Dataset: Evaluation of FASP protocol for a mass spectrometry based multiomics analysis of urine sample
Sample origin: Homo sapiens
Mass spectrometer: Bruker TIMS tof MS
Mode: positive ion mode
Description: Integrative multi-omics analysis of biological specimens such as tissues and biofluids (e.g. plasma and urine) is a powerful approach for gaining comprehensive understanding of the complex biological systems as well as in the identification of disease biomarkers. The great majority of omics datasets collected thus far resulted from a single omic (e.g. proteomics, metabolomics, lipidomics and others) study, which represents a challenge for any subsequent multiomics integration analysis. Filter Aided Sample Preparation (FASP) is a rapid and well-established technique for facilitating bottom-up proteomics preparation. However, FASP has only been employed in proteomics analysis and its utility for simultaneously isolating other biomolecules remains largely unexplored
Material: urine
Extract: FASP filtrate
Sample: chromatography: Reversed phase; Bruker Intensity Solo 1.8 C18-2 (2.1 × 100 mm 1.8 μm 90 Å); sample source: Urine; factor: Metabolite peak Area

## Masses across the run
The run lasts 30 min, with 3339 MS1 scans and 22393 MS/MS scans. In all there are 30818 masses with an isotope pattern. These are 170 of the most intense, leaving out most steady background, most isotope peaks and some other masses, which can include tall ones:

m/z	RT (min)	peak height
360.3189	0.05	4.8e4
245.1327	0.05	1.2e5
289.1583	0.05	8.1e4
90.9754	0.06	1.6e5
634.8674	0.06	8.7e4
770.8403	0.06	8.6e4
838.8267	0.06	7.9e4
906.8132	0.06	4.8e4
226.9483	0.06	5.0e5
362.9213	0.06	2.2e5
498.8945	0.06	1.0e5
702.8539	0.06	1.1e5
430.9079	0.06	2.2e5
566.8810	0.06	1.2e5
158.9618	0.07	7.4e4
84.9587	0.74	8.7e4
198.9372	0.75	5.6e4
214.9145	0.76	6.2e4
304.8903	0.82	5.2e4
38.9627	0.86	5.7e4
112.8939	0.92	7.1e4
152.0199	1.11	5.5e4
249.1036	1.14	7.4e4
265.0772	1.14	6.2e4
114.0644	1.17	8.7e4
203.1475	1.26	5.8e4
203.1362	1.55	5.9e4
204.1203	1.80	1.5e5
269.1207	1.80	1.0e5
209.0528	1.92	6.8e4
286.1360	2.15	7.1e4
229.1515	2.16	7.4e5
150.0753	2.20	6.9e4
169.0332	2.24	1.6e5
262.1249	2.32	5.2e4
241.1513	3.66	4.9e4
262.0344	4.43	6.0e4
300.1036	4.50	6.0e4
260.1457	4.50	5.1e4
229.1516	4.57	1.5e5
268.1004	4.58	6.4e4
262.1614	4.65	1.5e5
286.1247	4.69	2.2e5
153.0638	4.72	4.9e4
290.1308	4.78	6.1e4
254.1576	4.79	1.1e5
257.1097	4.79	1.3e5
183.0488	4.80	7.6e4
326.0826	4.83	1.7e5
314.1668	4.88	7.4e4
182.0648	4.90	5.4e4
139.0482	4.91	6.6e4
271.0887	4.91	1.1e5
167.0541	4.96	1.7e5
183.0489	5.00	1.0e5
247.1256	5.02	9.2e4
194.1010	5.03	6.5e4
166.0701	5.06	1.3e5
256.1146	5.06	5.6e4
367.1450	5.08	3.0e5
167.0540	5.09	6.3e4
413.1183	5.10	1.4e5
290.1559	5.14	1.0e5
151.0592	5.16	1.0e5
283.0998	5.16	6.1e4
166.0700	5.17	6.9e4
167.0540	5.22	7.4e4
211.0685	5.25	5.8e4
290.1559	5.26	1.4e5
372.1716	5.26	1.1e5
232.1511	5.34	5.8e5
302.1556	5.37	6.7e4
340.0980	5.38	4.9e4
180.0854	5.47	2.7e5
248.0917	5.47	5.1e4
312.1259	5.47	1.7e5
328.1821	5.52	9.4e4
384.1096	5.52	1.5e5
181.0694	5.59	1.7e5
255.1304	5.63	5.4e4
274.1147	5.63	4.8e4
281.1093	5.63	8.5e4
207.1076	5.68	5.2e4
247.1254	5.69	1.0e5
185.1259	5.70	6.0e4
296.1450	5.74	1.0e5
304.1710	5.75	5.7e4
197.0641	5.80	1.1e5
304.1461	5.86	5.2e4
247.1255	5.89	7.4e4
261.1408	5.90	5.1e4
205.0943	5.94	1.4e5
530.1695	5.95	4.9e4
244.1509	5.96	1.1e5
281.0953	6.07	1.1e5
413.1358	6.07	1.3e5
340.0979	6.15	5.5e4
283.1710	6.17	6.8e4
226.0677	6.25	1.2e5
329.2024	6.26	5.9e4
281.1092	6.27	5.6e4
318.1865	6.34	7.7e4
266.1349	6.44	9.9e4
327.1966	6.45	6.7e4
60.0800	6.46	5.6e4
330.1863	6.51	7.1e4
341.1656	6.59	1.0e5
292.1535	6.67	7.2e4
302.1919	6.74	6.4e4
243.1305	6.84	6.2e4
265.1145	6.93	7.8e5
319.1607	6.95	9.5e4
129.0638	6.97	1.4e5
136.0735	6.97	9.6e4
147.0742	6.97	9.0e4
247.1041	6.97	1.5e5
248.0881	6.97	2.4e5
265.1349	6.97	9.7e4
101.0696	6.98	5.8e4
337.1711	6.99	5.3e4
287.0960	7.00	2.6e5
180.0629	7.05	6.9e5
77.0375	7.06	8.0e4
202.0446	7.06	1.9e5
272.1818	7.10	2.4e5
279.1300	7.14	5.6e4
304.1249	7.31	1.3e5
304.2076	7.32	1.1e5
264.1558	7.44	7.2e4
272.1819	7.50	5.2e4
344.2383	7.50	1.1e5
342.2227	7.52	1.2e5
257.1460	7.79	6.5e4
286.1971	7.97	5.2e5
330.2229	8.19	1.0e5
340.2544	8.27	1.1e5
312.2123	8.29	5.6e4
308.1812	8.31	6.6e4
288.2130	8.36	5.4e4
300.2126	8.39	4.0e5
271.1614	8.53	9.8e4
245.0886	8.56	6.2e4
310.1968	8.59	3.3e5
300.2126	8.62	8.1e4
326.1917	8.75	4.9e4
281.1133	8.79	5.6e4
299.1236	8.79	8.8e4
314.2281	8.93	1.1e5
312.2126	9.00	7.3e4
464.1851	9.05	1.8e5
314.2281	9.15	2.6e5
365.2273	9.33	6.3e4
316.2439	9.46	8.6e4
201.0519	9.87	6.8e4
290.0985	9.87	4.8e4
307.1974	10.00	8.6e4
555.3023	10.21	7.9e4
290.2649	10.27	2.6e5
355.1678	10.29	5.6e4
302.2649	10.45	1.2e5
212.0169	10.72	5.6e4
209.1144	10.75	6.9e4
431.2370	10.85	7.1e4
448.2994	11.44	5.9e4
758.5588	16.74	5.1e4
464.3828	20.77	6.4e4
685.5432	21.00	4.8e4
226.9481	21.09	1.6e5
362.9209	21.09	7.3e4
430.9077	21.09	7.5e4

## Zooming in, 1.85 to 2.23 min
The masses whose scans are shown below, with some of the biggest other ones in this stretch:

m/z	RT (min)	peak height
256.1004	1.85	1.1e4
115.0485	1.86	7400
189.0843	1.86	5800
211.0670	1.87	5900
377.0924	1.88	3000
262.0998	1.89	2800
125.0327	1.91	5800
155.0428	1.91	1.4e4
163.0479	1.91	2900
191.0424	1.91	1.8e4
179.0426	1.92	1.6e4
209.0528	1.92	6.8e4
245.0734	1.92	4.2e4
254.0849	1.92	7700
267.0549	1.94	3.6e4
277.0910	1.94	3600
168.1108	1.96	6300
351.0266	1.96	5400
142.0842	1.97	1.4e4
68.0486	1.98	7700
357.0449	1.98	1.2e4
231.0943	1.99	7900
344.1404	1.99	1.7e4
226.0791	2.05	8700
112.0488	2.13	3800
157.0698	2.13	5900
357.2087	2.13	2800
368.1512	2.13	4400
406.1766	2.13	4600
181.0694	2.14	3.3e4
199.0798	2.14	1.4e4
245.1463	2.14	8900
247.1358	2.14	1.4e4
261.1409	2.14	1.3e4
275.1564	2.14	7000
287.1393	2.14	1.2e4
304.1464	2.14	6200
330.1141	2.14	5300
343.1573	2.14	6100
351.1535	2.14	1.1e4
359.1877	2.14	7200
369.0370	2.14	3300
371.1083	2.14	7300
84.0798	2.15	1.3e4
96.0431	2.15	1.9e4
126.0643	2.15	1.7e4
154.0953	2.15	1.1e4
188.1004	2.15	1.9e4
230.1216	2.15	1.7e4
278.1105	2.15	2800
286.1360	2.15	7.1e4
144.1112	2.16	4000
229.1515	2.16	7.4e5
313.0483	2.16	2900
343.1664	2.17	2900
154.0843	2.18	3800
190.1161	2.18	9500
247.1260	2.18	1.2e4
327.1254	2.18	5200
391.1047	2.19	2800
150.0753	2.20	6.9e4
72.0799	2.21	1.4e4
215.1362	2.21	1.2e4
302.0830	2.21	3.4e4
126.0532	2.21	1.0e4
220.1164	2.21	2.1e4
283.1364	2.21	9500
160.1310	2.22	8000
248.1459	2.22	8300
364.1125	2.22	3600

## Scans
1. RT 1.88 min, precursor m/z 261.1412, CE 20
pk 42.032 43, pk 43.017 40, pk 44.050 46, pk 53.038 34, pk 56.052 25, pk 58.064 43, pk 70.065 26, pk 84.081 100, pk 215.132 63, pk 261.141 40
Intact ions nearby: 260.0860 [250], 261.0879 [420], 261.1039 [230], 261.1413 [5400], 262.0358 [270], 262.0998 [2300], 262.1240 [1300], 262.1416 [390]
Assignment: [M+H]+ of C11H20N2O5; a weak lead is CC(=O)NC(CCCCNC(C)C(=O)O)C(=O)O or something close to it. A better scan would help confirm this. (p = 0.52).
Peak formulas, by exact mass: 42.032: C2H4N+ | 43.017: C2H3O+ | 44.050: C2H6N+ | 53.038: C4H5+ | 58.064: C3H8N+ | 70.065: C4H8N+ | 84.081: C5H10N+ | 261.141: precursor

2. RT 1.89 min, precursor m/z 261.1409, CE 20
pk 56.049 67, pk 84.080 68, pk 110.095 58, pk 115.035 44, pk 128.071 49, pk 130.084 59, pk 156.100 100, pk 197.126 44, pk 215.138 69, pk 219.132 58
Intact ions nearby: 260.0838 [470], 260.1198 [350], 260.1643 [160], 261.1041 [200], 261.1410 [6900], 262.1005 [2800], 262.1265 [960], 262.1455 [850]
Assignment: Best ion formula, uncertain: C11H21N2O5+. (p = 0.63). Likely class: Carboxylic acids and derivatives.
Peak formulas, by exact mass: 56.049: C3H6N+ | 84.080: C5H10N+ | 110.095: C7H12N+ | 128.071: C6H10NO2+ | 156.100: C8H14NO2+ | 197.126: C10H17N2O2+ | 215.138: C10H19N2O3+ | 219.132: C9H19N2O4+
Structure candidates for C11H20N2O5 [M+H]+, most likely first: CC(=O)NC(CCCCNC(C)C(=O)O)C(=O)O, p=13% | other, p=87%

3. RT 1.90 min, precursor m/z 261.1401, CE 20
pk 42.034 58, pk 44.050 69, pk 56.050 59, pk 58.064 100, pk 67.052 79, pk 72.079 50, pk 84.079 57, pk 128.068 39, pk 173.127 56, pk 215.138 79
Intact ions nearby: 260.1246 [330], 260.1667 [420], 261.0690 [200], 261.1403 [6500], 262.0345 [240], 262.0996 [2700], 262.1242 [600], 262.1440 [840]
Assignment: [M+H]+ of C11H20N2O5; a weak lead is CC(=O)NC(CCCCNC(C)C(=O)O)C(=O)O or something close to it. (p = 0.54). Likely class: Carboxylic acids and derivatives. A better scan would help confirm this.
Peak formulas, by exact mass: 42.034: C2H4N+ | 44.050: C2H6N+ | 56.050: C3H6N+ | 58.064: C3H8N+ | 67.052: C5H7+ | 72.079: C4H10N+ | 84.079: C5H10N+ | 173.127: C8H17N2O2+ | 215.138: C10H19N2O3+

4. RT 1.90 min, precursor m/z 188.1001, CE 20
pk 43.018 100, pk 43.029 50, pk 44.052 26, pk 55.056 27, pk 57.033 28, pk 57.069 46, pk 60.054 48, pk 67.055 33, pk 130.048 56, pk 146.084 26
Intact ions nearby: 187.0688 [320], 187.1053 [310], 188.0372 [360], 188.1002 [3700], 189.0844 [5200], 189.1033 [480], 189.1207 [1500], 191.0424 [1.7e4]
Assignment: Likely formula C7H13N3O3 ([M+H]+, ion C7H14N3O3+). (p = 0.90).
Peak formulas, by exact mass: 43.018: C2H3O+ | 55.056: C4H7+ | 57.033: C3H5O+ | 57.069: C4H9+ | 67.055: C5H7+ | 130.048: C5H8NO3+
Structure candidates for C7H13N3O3 [M+H]+, most likely first: 6-(diaminomethylideneamino)-2-oxohexanoic acid, NC(N)=NCCCCC(=O)C(=O)O, p=21% | 5-guanidino-3-methyl-2-oxopentanoic acid, CC(CCNC(=N)N)C(=O)C(=O)O, p=14% | other, p=65%

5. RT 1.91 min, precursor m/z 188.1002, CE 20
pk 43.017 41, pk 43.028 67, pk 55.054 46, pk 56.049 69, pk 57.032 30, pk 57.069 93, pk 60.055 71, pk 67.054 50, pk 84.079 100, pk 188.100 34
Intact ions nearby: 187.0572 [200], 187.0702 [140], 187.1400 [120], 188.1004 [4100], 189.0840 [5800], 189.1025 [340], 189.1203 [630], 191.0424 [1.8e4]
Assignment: Likely formula C7H13N3O3 ([M+H]+, ion C7H14N3O3+). (p = 0.94).
Peak formulas, by exact mass: 43.017: C2H3O+ | 55.054: C4H7+ | 56.049: C3H6N+ | 57.069: C4H9+ | 67.054: C5H7+ | 84.079: C5H10N+
Structure candidates for C7H13N3O3 [M+H]+, most likely first: 6-(diaminomethylideneamino)-2-oxohexanoic acid, NC(N)=NCCCCC(=O)C(=O)O, p=22% | 5-guanidino-3-methyl-2-oxopentanoic acid, CC(CCNC(=N)N)C(=O)C(=O)O, p=14% | other, p=64%

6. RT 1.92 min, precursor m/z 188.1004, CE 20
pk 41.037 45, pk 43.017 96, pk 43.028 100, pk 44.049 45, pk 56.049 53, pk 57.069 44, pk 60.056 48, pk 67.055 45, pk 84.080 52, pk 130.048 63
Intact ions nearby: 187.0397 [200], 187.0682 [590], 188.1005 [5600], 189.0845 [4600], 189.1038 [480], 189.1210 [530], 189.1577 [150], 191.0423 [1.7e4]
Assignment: Likely formula C7H13N3O3 ([M+H]+, ion C7H14N3O3+). (p = 0.92).
Peak formulas, by exact mass: 41.037: C3H5+ | 43.017: C2H3O+ | 44.049: C2H6N+ | 56.049: C3H6N+ | 57.069: C4H9+ | 67.055: C5H7+ | 84.080: C5H10N+ | 130.048: C5H8NO3+
Structure candidates for C7H13N3O3 [M+H]+, most likely first: 6-(diaminomethylideneamino)-2-oxohexanoic acid, NC(N)=NCCCCC(=O)C(=O)O, p=22% | 5-guanidino-3-methyl-2-oxopentanoic acid, CC(CCNC(=N)N)C(=O)C(=O)O, p=14% | other, p=64%

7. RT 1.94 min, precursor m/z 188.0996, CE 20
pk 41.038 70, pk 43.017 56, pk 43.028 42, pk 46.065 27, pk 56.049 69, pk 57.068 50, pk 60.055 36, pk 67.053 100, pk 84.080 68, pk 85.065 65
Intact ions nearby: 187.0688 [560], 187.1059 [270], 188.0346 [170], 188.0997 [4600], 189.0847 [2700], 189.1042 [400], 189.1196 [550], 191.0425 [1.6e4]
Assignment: Likely formula C7H13N3O3 ([M+H]+, ion C7H14N3O3+). (p = 0.91).
Peak formulas, by exact mass: 41.038: C3H5+ | 43.017: C2H3O+ | 46.065: C2H8N+ | 56.049: C3H6N+ | 57.068: C4H9+ | 67.053: C5H7+ | 84.080: C5H10N+ | 85.065: C5H9O+
Structure candidates for C7H13N3O3 [M+H]+, most likely first: 6-(diaminomethylideneamino)-2-oxohexanoic acid, NC(N)=NCCCCC(=O)C(=O)O, p=22% | 5-guanidino-3-methyl-2-oxopentanoic acid, CC(CCNC(=N)N)C(=O)C(=O)O, p=14% | other, p=64%

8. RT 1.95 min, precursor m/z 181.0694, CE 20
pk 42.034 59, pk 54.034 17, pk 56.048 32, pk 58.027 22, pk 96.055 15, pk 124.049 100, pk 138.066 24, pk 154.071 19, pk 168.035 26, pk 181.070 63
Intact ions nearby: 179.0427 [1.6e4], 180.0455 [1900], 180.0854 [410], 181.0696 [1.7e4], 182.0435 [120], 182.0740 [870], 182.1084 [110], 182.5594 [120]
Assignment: Likely formula C7H8N4O2 ([M+H]+, ion C7H9N4O2+). (p = 0.95).
Peak formulas, by exact mass: 42.034: C2H4N+ | 54.034: C3H4N+ | 56.048: C3H6N+ | 96.055: C4H6N3+ | 124.049: C5H6N3O+ | 138.066: C6H8N3O+ | 181.070: precursor
Structure candidates for C7H8N4O2 [M+H]+, most likely first: 1,8-dimethyl-3,7-dihydropurine-2,6-dione, Cc1nc2[nH]c(=O)n(C)c(=O)c2[nH]1, p=16% | 3,6-dimethyl-7,9-dihydropurine-2,8-dione, Cc1nc(=O)n(C)c2[nH]c(=O)[nH]c12, p=13% | Paraxanthine, Cn1c(O)nc2ncn(C)c2c1=O, p=12% | 1,7-dimethyl-9H-purine-6,8-dione, Cn1cnc2[nH]c(=O)n(C)c2c1=O, p=6% | other, p=53%

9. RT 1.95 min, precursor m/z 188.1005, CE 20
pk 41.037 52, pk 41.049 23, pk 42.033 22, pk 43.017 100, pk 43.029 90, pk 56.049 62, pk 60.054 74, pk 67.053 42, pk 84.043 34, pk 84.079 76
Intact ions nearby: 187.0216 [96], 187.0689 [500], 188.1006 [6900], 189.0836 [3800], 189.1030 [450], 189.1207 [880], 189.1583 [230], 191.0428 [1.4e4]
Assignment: Likely formula C7H13N3O3 ([M+H]+, ion C7H14N3O3+). (p = 0.92).
Peak formulas, by exact mass: 41.037: C3H5+ | 42.033: C2H4N+ | 43.017: C2H3O+ | 56.049: C3H6N+ | 67.053: C5H7+ | 84.043: C4H6NO+ | 84.079: C5H10N+
Structure candidates for C7H13N3O3 [M+H]+, most likely first: 6-(diaminomethylideneamino)-2-oxohexanoic acid, NC(N)=NCCCCC(=O)C(=O)O, p=22% | 5-guanidino-3-methyl-2-oxopentanoic acid, CC(CCNC(=N)N)C(=O)C(=O)O, p=14% | other, p=64%

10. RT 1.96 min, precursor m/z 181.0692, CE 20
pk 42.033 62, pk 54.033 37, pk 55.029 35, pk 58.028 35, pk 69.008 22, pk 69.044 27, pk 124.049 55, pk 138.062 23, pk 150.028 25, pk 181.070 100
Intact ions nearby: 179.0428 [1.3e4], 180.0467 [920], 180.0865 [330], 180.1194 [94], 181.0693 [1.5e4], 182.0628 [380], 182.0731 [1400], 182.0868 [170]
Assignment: Likely formula C7H8N4O2 ([M+H]+, ion C7H9N4O2+). (p = 0.94).
Peak formulas, by exact mass: 42.033: C2H4N+ | 54.033: C3H4N+ | 55.029: C2H3N2+ | 58.028: C2H4NO+ | 69.008: C2HN2O+ | 69.044: C3H5N2+ | 124.049: C5H6N3O+ | 150.028: C6H4N3O2+ | 181.070: precursor
Structure candidates for C7H8N4O2 [M+H]+, most likely first: 1,8-dimethyl-3,7-dihydropurine-2,6-dione, Cc1nc2[nH]c(=O)n(C)c(=O)c2[nH]1, p=16% | 3,6-dimethyl-7,9-dihydropurine-2,8-dione, Cc1nc(=O)n(C)c2[nH]c(=O)[nH]c12, p=13% | Paraxanthine, Cn1c(O)nc2ncn(C)c2c1=O, p=12% | 1,7-dimethyl-9H-purine-6,8-dione, Cn1cnc2[nH]c(=O)n(C)c2c1=O, p=6% | other, p=53%

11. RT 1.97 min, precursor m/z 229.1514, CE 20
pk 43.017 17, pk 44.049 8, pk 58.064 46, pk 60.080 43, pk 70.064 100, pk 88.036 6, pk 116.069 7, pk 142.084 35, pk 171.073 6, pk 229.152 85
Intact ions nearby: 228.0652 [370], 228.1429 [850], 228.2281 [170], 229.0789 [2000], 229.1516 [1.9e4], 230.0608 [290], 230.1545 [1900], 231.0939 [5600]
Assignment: The ion is C11H21N2O3+. (p = 0.98). Likely class: Carboxylic acids and derivatives.
Peak formulas, by exact mass: 43.017: C2H3O+ | 44.049: C2H6N+ | 58.064: C3H8N+ | 60.080: C3H10N+ | 70.064: C4H8N+ | 116.069: C5H10NO2+ | 142.084: C7H12NO2+ | 229.152: precursor
Structure candidates for C11H20N2O3 [M]+, most likely first: Tmap, CC(C(=O)N1CCCC1C(=O)[O-])[N+](C)(C)C, p=10% | other, p=90%

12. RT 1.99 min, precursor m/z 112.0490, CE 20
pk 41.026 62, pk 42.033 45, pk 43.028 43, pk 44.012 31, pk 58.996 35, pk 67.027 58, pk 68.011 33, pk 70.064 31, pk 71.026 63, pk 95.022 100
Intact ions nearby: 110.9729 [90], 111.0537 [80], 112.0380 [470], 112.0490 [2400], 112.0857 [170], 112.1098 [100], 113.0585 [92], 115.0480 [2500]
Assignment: The ion is C4H6N3O+. (p = 0.94).
Peak formulas, by exact mass: 42.033: C2H4N+ | 44.012: CH2NO+ | 67.027: C3H3N2+ | 68.011: C3H2NO+ | 95.022: C4H3N2O+

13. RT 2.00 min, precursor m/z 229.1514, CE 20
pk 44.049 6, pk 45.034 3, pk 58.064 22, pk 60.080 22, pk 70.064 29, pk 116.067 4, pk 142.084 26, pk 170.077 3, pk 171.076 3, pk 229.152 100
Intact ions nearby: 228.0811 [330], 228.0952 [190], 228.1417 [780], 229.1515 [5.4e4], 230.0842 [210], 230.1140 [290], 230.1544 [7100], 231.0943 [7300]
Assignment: The ion is C11H21N2O3+. (p = 0.98).
Peak formulas, by exact mass: 44.049: C2H6N+ | 45.034: C2H5O+ | 58.064: C3H8N+ | 60.080: C3H10N+ | 70.064: C4H8N+ | 142.084: C7H12NO2+ | 171.076: C7H11N2O3+ | 229.152: precursor
Structure candidates for C11H20N2O3 [M]+, most likely first: Tmap, CC(C(=O)N1CCCC1C(=O)[O-])[N+](C)(C)C, p=10% | other, p=90%

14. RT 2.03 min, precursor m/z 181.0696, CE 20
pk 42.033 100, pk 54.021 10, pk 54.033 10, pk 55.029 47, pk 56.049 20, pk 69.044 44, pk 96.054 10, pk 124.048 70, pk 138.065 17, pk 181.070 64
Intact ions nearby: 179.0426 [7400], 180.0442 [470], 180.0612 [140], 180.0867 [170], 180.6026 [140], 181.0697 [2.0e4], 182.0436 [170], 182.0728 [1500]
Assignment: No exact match. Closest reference: 7-methylxanthine, Cn1cnc2[nH]c(=O)[nH]c(=O)c21 ([M+H]+ 167.0564), shifted by +14.0157 (+CH2). Likely C7H8N4O2, observed as [M+H]+. The formula is firmer than the structure.
Peak formulas, by exact mass: 42.033: C2H4N+ | 54.033: C3H4N+ | 55.029: C2H3N2+ | 56.049: C3H6N+ | 69.044: C3H5N2+ | 96.054: C4H6N3+ | 124.048: C5H6N3O+ | 138.065: C6H8N3O+ | 181.070: precursor

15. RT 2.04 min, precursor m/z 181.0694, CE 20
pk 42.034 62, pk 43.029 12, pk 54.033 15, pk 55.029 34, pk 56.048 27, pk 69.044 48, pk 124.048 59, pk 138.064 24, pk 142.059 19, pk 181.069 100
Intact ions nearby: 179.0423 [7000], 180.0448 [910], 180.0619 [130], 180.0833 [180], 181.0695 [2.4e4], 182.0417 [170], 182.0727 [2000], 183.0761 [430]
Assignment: Likely formula C7H8N4O2 ([M+H]+, ion C7H9N4O2+). (p = 0.97).
Peak formulas, by exact mass: 42.034: C2H4N+ | 54.033: C3H4N+ | 55.029: C2H3N2+ | 56.048: C3H6N+ | 69.044: C3H5N2+ | 124.048: C5H6N3O+ | 138.064: C6H8N3O+ | 142.059: C5H8N3O2+ | 181.069: precursor
Structure candidates for C7H8N4O2 [M+H]+, most likely first: 1,8-dimethyl-3,7-dihydropurine-2,6-dione, Cc1nc2[nH]c(=O)n(C)c(=O)c2[nH]1, p=16% | 3,6-dimethyl-7,9-dihydropurine-2,8-dione, Cc1nc(=O)n(C)c2[nH]c(=O)[nH]c12, p=13% | Paraxanthine, Cn1c(O)nc2ncn(C)c2c1=O, p=12% | 1,7-dimethyl-9H-purine-6,8-dione, Cn1cnc2[nH]c(=O)n(C)c2c1=O, p=6% | other, p=53%

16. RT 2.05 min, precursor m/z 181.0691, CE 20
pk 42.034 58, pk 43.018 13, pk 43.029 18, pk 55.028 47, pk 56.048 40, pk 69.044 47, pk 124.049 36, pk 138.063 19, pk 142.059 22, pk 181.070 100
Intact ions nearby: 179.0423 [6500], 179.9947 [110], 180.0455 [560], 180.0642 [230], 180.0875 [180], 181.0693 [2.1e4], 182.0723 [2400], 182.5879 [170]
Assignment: Likely formula C7H8N4O2 ([M+H]+, ion C7H9N4O2+). (p = 0.96).
Peak formulas, by exact mass: 42.034: C2H4N+ | 43.018: C2H3O+ | 55.028: C2H3N2+ | 56.048: C3H6N+ | 69.044: C3H5N2+ | 124.049: C5H6N3O+ | 142.059: C5H8N3O2+ | 181.070: precursor
Structure candidates for C7H8N4O2 [M+H]+, most likely first: 1,8-dimethyl-3,7-dihydropurine-2,6-dione, Cc1nc2[nH]c(=O)n(C)c(=O)c2[nH]1, p=16% | 3,6-dimethyl-7,9-dihydropurine-2,8-dione, Cc1nc(=O)n(C)c2[nH]c(=O)[nH]c12, p=13% | Paraxanthine, Cn1c(O)nc2ncn(C)c2c1=O, p=12% | 1,7-dimethyl-9H-purine-6,8-dione, Cn1cnc2[nH]c(=O)n(C)c2c1=O, p=6% | other, p=53%

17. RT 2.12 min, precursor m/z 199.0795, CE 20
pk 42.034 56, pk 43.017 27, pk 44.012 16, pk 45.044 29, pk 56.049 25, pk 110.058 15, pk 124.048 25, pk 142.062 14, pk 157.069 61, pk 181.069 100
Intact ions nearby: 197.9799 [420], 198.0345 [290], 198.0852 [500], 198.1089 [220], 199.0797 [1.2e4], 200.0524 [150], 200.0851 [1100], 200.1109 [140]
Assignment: Best ion formula, uncertain: C7H11N4O3+. A better scan would help confirm this. (p = 0.83).
Peak formulas, by exact mass: 42.034: C2H4N+ | 43.017: C2H3O+ | 44.012: CH2NO+ | 56.049: C3H6N+ | 124.048: C5H6N3O+ | 157.069: C5H9N4O2+ | 181.069: C7H9N4O2+
Structure candidates for C7H10N4O3 [M+H]+, most likely first: 5-Acetylamino-6-amino-3-methyluracil, CC(=O)Nc1c(N)[nH]c(=O)n(C)c1=O, p=15% | 6-Amino-5-formamido-1,3-dimethyluracil, Cn1c(N)c(NC=O)c(=O)n(C)c1=O, p=4% | 6-amino-5[N-methylformylamino]-1-methyluracil, CC(=O)Nc1c(O)nc(=O)n(C)c1N, p=3% | other, p=78%

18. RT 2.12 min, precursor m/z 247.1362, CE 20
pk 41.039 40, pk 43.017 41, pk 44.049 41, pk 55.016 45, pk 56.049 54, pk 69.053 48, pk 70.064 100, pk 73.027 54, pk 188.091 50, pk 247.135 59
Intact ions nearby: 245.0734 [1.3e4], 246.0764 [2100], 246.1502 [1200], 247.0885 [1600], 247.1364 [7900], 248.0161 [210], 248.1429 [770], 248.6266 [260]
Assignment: Fragments with one fitting formula: 73.027 C3H5O2+, 55.016 C3H3O+, 44.049 C2H6N+, 43.017 C2H3O+, 41.039 C3H5+.

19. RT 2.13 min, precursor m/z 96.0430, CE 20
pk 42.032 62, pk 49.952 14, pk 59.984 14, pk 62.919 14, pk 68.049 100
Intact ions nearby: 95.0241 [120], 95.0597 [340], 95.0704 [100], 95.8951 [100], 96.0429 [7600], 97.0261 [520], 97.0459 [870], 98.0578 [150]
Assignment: Best ion formula, uncertain: C5H6NO+. (p = 0.60).
Peak formulas, by exact mass: 42.032: C2H4N+ | 68.049: C4H6N+
Structure candidates for C5H5NO [M+H]+, most likely first: 1H-Pyrrole-2-carbaldehyde, O=Cc1ccc[nH]1, p=35% | other, p=65%

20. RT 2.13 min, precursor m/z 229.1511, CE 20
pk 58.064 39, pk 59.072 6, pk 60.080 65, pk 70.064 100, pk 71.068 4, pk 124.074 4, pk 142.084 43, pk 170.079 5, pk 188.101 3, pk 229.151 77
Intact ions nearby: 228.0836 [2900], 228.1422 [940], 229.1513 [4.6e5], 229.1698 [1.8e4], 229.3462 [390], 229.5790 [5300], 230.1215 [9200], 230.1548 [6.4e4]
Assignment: Best ion formula, uncertain: C11H21N2O3+. (p = 0.65).
Peak formulas, by exact mass: 58.064: C3H8N+ | 60.080: C3H10N+ | 70.064: C4H8N+ | 142.084: C7H12NO2+ | 170.079: C8H12NO3+ | 229.151: precursor

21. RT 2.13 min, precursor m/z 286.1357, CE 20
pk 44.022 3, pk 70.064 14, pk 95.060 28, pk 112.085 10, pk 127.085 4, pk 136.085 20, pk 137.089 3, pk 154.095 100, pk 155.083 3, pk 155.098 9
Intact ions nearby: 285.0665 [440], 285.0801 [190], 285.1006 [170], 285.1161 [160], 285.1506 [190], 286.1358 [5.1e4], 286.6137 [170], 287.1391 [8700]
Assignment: Likely formula C12H19N3O5 ([M+H]+, ion C12H20N3O5+). (p = 0.77).
Peak formulas, by exact mass: 70.064: C4H8N+ | 95.060: C5H7N2+ | 112.085: C5H10N3+ | 127.085: C6H11N2O+ | 136.085: C7H10N3+ | 154.095: C7H12N3O+
Structure candidates for C12H19N3O5 [M+H]+, most likely first: CC(=O)NCCc1cn(C2OC(CO)C(O)C2O)cn1 (in silico), p=17% | other, p=83%

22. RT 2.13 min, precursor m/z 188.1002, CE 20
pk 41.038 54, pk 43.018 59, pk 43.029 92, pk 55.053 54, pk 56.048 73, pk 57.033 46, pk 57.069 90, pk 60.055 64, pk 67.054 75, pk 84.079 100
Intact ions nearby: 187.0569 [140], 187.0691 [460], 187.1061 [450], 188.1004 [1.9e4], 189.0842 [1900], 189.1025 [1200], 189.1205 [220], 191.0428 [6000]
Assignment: Likely formula C7H13N3O3 ([M+H]+, ion C7H14N3O3+). (p = 0.92).
Peak formulas, by exact mass: 41.038: C3H5+ | 43.018: C2H3O+ | 55.053: C4H7+ | 56.048: C3H6N+ | 57.033: C3H5O+ | 57.069: C4H9+ | 67.054: C5H7+ | 84.079: C5H10N+
Structure candidates for C7H13N3O3 [M+H]+, most likely first: 6-(diaminomethylideneamino)-2-oxohexanoic acid, NC(N)=NCCCCC(=O)C(=O)O, p=22% | 5-guanidino-3-methyl-2-oxopentanoic acid, CC(CCNC(=N)N)C(=O)C(=O)O, p=14% | other, p=64%

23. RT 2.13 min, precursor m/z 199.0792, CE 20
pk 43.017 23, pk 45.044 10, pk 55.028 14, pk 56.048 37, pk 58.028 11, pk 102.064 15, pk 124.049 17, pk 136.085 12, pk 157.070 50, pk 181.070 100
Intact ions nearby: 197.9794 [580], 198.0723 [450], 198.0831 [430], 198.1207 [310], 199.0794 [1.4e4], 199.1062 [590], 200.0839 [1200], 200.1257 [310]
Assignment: Tentatively 5-Acetylamino-6-amino-3-methyluracil, CC(=O)Nc1c(N)[nH]c(=O)n(C)c1=O (C7H10N4O3, [M+H]+). A better scan would help confirm this. (p = 0.56).
Peak formulas, by exact mass: 43.017: C2H3O+ | 55.028: C2H3N2+ | 56.048: C3H6N+ | 58.028: C2H4NO+ | 102.064: C3H8N3O+ | 124.049: C5H6N3O+ | 157.070: C5H9N4O2+ | 181.070: C7H9N4O2+
Structure candidates for C7H10N4O3 [M+H]+, most likely first: 5-Acetylamino-6-amino-3-methyluracil, CC(=O)Nc1c(N)[nH]c(=O)n(C)c1=O, p=56% | 6-amino-5[N-methylformylamino]-1-methyluracil, CC(=O)Nc1c(O)nc(=O)n(C)c1N, p=6% | 6-Amino-5-formamido-1,3-dimethyluracil, Cn1c(N)c(NC=O)c(=O)n(C)c1=O, p=4% | other, p=34%

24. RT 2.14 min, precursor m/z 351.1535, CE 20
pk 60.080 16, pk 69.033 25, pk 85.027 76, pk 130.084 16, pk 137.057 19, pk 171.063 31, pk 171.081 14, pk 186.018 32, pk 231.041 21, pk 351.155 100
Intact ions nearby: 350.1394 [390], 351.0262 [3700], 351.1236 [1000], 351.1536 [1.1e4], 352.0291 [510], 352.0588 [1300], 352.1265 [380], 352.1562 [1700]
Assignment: Tentative formulas, best first: C17H23N2O6+, score 0.37. Fragments with one fitting formula: 60.080 C3H10N+.

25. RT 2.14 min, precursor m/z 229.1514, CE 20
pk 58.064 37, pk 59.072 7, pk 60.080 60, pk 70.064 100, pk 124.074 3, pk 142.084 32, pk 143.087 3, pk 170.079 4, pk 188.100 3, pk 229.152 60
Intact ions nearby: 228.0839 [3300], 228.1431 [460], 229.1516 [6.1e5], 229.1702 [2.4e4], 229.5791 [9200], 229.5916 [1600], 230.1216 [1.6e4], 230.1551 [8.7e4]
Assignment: Best ion formula, uncertain: C11H21N2O3+. (p = 0.65).
Peak formulas, by exact mass: 58.064: C3H8N+ | 60.080: C3H10N+ | 70.064: C4H8N+ | 142.084: C7H12NO2+ | 229.152: precursor

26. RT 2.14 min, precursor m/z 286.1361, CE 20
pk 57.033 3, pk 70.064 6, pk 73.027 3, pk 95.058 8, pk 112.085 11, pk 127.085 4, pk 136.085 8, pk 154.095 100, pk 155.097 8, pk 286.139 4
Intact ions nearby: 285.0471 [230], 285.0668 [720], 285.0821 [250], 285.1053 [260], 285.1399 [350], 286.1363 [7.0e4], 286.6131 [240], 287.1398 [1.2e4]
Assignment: Likely formula C12H19N3O5 ([M+H]+, ion C12H20N3O5+). (p = 0.77).
Peak formulas, by exact mass: 70.064: C4H8N+ | 95.058: C5H7N2+ | 112.085: C5H10N3+ | 136.085: C7H10N3+ | 154.095: C7H12N3O+ | 286.139: precursor
Structure candidates for C12H19N3O5 [M+H]+, most likely first: CC(=O)NCCc1cn(C2OC(CO)C(O)C2O)cn1 (in silico), p=17% | other, p=83%

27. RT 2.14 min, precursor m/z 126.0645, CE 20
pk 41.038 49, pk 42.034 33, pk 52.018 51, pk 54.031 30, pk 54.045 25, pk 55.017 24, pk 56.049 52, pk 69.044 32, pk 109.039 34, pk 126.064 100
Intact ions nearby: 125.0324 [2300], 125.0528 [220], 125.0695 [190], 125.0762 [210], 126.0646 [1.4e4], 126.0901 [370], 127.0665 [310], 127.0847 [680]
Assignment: Best ion formula, uncertain: C5H8N3O+. (p = 0.74).
Peak formulas, by exact mass: 41.038: C3H5+ | 42.034: C2H4N+ | 52.018: C3H2N+ | 55.017: C3H3O+ | 56.049: C3H6N+ | 69.044: C3H5N2+ | 109.039: C5H5N2O+ | 126.064: precursor

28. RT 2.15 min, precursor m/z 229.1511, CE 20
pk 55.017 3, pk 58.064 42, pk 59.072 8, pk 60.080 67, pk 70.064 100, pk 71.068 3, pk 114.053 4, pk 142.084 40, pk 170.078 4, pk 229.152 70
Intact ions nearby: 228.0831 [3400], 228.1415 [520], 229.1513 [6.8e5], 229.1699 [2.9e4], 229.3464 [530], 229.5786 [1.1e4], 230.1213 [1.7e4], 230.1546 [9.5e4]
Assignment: Best ion formula, uncertain: C11H21N2O3+. (p = 0.65).
Peak formulas, by exact mass: 58.064: C3H8N+ | 60.080: C3H10N+ | 70.064: C4H8N+ | 114.053: C5H8NO2+ | 142.084: C7H12NO2+ | 229.152: precursor

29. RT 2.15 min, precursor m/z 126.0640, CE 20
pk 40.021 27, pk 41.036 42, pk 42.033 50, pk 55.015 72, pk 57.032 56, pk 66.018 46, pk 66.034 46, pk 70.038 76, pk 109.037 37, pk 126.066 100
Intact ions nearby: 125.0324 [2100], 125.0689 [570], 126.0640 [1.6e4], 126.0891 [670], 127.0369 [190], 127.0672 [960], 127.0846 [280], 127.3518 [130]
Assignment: Likely formula C5H7N3O ([M+H]+, ion C5H8N3O+). A better scan would help confirm this. (p = 0.76).
Peak formulas, by exact mass: 42.033: C2H4N+ | 66.034: C4H4N+ | 109.037: C5H5N2O+ | 126.066: precursor
Structure candidates for C5H7N3O [M+H]+, most likely first: 1-Methylcytosine, Cn1ccc(N)nc1=O, p=23% | 3-Methylcytosine, Cn1c(N)ccnc1=O, p=3% | other, p=74%

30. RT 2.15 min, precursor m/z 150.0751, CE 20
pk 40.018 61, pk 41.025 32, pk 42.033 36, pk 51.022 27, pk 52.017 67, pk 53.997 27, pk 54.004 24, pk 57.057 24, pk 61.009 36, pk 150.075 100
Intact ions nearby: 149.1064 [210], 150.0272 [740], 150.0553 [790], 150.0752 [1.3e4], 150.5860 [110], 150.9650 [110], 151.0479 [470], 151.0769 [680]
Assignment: Best ion formula, uncertain: C5H12NO4+. (p = 0.79).
Peak formulas, by exact mass: 40.018: C2H2N+ | 42.033: C2H4N+ | 51.022: C4H3+ | 52.017: C3H2N+ | 53.997: C2NO+ | 150.075: precursor

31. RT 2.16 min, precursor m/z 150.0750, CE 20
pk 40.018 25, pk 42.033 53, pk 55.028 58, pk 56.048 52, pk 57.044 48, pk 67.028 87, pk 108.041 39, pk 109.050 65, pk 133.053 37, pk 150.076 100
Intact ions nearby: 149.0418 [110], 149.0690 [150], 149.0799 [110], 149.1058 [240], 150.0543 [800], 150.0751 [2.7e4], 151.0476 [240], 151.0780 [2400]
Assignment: Best ion formula, uncertain: C6H8N5+. (p = 0.77).
Peak formulas, by exact mass: 40.018: C2H2N+ | 42.033: C2H4N+ | 55.028: C2H3N2+ | 56.048: C3H6N+ | 57.044: C2H5N2+ | 67.028: C3H3N2+ | 109.050: C4H5N4+ | 150.076: precursor

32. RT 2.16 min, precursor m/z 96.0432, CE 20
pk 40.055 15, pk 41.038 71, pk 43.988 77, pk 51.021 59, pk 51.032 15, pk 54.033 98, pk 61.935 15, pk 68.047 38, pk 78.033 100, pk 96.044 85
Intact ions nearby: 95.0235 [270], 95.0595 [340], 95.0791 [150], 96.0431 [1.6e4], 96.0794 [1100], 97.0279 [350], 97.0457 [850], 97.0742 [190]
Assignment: Likely formula C5H5NO ([M+H]+, ion C5H6NO+). (p = 0.77).
Peak formulas, by exact mass: 41.038: C3H5+ | 51.021: C4H3+ | 54.033: C3H4N+ | 68.047: C4H6N+ | 78.033: C5H4N+ | 96.044: precursor

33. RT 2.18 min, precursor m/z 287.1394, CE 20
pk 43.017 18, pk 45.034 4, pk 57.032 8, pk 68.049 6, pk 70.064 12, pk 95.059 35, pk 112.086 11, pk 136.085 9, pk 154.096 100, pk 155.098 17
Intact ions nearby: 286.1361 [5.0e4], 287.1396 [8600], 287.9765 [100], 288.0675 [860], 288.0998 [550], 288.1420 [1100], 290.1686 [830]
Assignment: Best ion formula, uncertain: C12H20N3O5+. The selected precursor is its M+1 isotope peak. (p = 0.73)

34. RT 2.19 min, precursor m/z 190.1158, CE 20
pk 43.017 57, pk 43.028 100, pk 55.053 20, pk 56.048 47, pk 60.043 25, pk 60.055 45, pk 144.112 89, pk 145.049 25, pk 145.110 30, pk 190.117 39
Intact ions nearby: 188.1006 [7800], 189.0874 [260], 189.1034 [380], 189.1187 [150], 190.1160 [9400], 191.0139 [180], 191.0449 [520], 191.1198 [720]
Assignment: Best ion formula, uncertain: C7H16N3O3+. A better scan would help confirm this. (p = 0.84).
Peak formulas, by exact mass: 43.017: C2H3O+ | 55.053: C4H7+ | 56.048: C3H6N+ | 60.043: C2H6NO+ | 144.112: C6H14N3O+ | 190.117: precursor

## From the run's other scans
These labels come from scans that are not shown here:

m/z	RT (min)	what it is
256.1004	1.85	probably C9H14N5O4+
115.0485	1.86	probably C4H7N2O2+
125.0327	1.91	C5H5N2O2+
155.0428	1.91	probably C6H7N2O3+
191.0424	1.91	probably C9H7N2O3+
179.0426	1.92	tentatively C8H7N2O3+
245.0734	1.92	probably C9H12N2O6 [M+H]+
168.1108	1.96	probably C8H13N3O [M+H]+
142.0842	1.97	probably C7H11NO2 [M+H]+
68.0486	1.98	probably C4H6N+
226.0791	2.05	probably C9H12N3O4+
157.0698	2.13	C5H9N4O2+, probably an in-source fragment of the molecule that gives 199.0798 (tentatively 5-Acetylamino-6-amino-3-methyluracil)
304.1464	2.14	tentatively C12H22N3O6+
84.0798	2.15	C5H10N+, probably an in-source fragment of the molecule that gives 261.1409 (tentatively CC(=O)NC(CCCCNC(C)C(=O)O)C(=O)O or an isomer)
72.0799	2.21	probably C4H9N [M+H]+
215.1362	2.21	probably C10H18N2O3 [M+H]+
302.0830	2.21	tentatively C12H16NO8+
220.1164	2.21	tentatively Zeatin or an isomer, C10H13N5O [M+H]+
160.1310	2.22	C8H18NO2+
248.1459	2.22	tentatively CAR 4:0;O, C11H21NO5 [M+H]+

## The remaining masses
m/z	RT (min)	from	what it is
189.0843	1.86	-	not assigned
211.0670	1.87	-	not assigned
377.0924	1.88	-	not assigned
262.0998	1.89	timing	probably [M+NH4]+ of the molecule that gives 245.0734 (C9H12N2O6)
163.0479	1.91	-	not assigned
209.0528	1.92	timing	probably [M+H-2H2O]+ of the molecule that gives 245.0734 (C9H12N2O6)
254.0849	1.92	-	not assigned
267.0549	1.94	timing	probably [M+Na]+ of the molecule that gives 245.0734 (C9H12N2O6)
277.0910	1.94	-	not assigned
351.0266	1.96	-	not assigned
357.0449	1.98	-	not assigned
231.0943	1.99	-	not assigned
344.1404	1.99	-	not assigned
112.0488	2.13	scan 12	C4H6N3O+
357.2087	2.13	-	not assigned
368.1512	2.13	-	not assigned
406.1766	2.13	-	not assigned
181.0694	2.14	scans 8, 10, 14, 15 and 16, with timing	probably [M+H-H2O]+ of the molecule that gives 199.0798 (tentatively 5-Acetylamino-6-amino-3-methyluracil)
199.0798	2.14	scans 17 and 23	tentatively 5-Acetylamino-6-amino-3-methyluracil, C7H10N4O3 [M+H]+
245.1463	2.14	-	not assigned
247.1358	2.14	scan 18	not assigned
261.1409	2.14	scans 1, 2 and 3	tentatively CC(=O)NC(CCCCNC(C)C(=O)O)C(=O)O or an isomer, C11H20N2O5 [M+H]+
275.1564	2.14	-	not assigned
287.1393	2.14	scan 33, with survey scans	probably an isotope peak of 286.1360
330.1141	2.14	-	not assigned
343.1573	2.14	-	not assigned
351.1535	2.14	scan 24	not assigned
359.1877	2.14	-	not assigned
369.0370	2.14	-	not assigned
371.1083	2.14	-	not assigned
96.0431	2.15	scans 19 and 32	probably C5H5NO [M+H]+
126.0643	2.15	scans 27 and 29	probably C5H7N3O [M+H]+
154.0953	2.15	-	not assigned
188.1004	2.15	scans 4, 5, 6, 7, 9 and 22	probably C7H13N3O3 [M+H]+
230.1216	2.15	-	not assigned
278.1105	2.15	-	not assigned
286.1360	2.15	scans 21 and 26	probably C12H19N3O5 [M+H]+
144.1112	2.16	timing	probably an in-source fragment of the molecule that gives 190.1161 (tentatively C7H16N3O3+)
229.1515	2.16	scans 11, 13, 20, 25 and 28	C11H21N2O3+
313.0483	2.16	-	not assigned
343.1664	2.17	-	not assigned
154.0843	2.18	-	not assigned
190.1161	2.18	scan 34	tentatively C7H16N3O3+
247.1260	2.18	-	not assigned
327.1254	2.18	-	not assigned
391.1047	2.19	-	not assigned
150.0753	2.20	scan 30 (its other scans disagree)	tentatively C5H12NO4+
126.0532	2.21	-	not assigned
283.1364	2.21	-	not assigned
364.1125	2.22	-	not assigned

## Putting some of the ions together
- At 1.92 min, 4 masses probably come from one molecule, C9H12N2O6: 245.0734 [M+H]+, 267.0549 [M+Na]+, 262.0998 [M+NH4]+ and 209.0528 [M+H-2H2O]+.
- At 2.14 min, 3 masses probably come from one molecule, tentatively 5-Acetylamino-6-amino-3-methyluracil (C7H10N4O3): 199.0798 [M+H]+, 181.0694 [M+H-H2O]+ and 157.0698 fragment.
- At 2.14 min, 2 masses probably come from one molecule, tentatively CC(=O)NC(CCCCNC(C)C(=O)O)C(=O)O or an isomer (C11H20N2O5): 261.1409 [M+H]+ and 84.0798 fragment.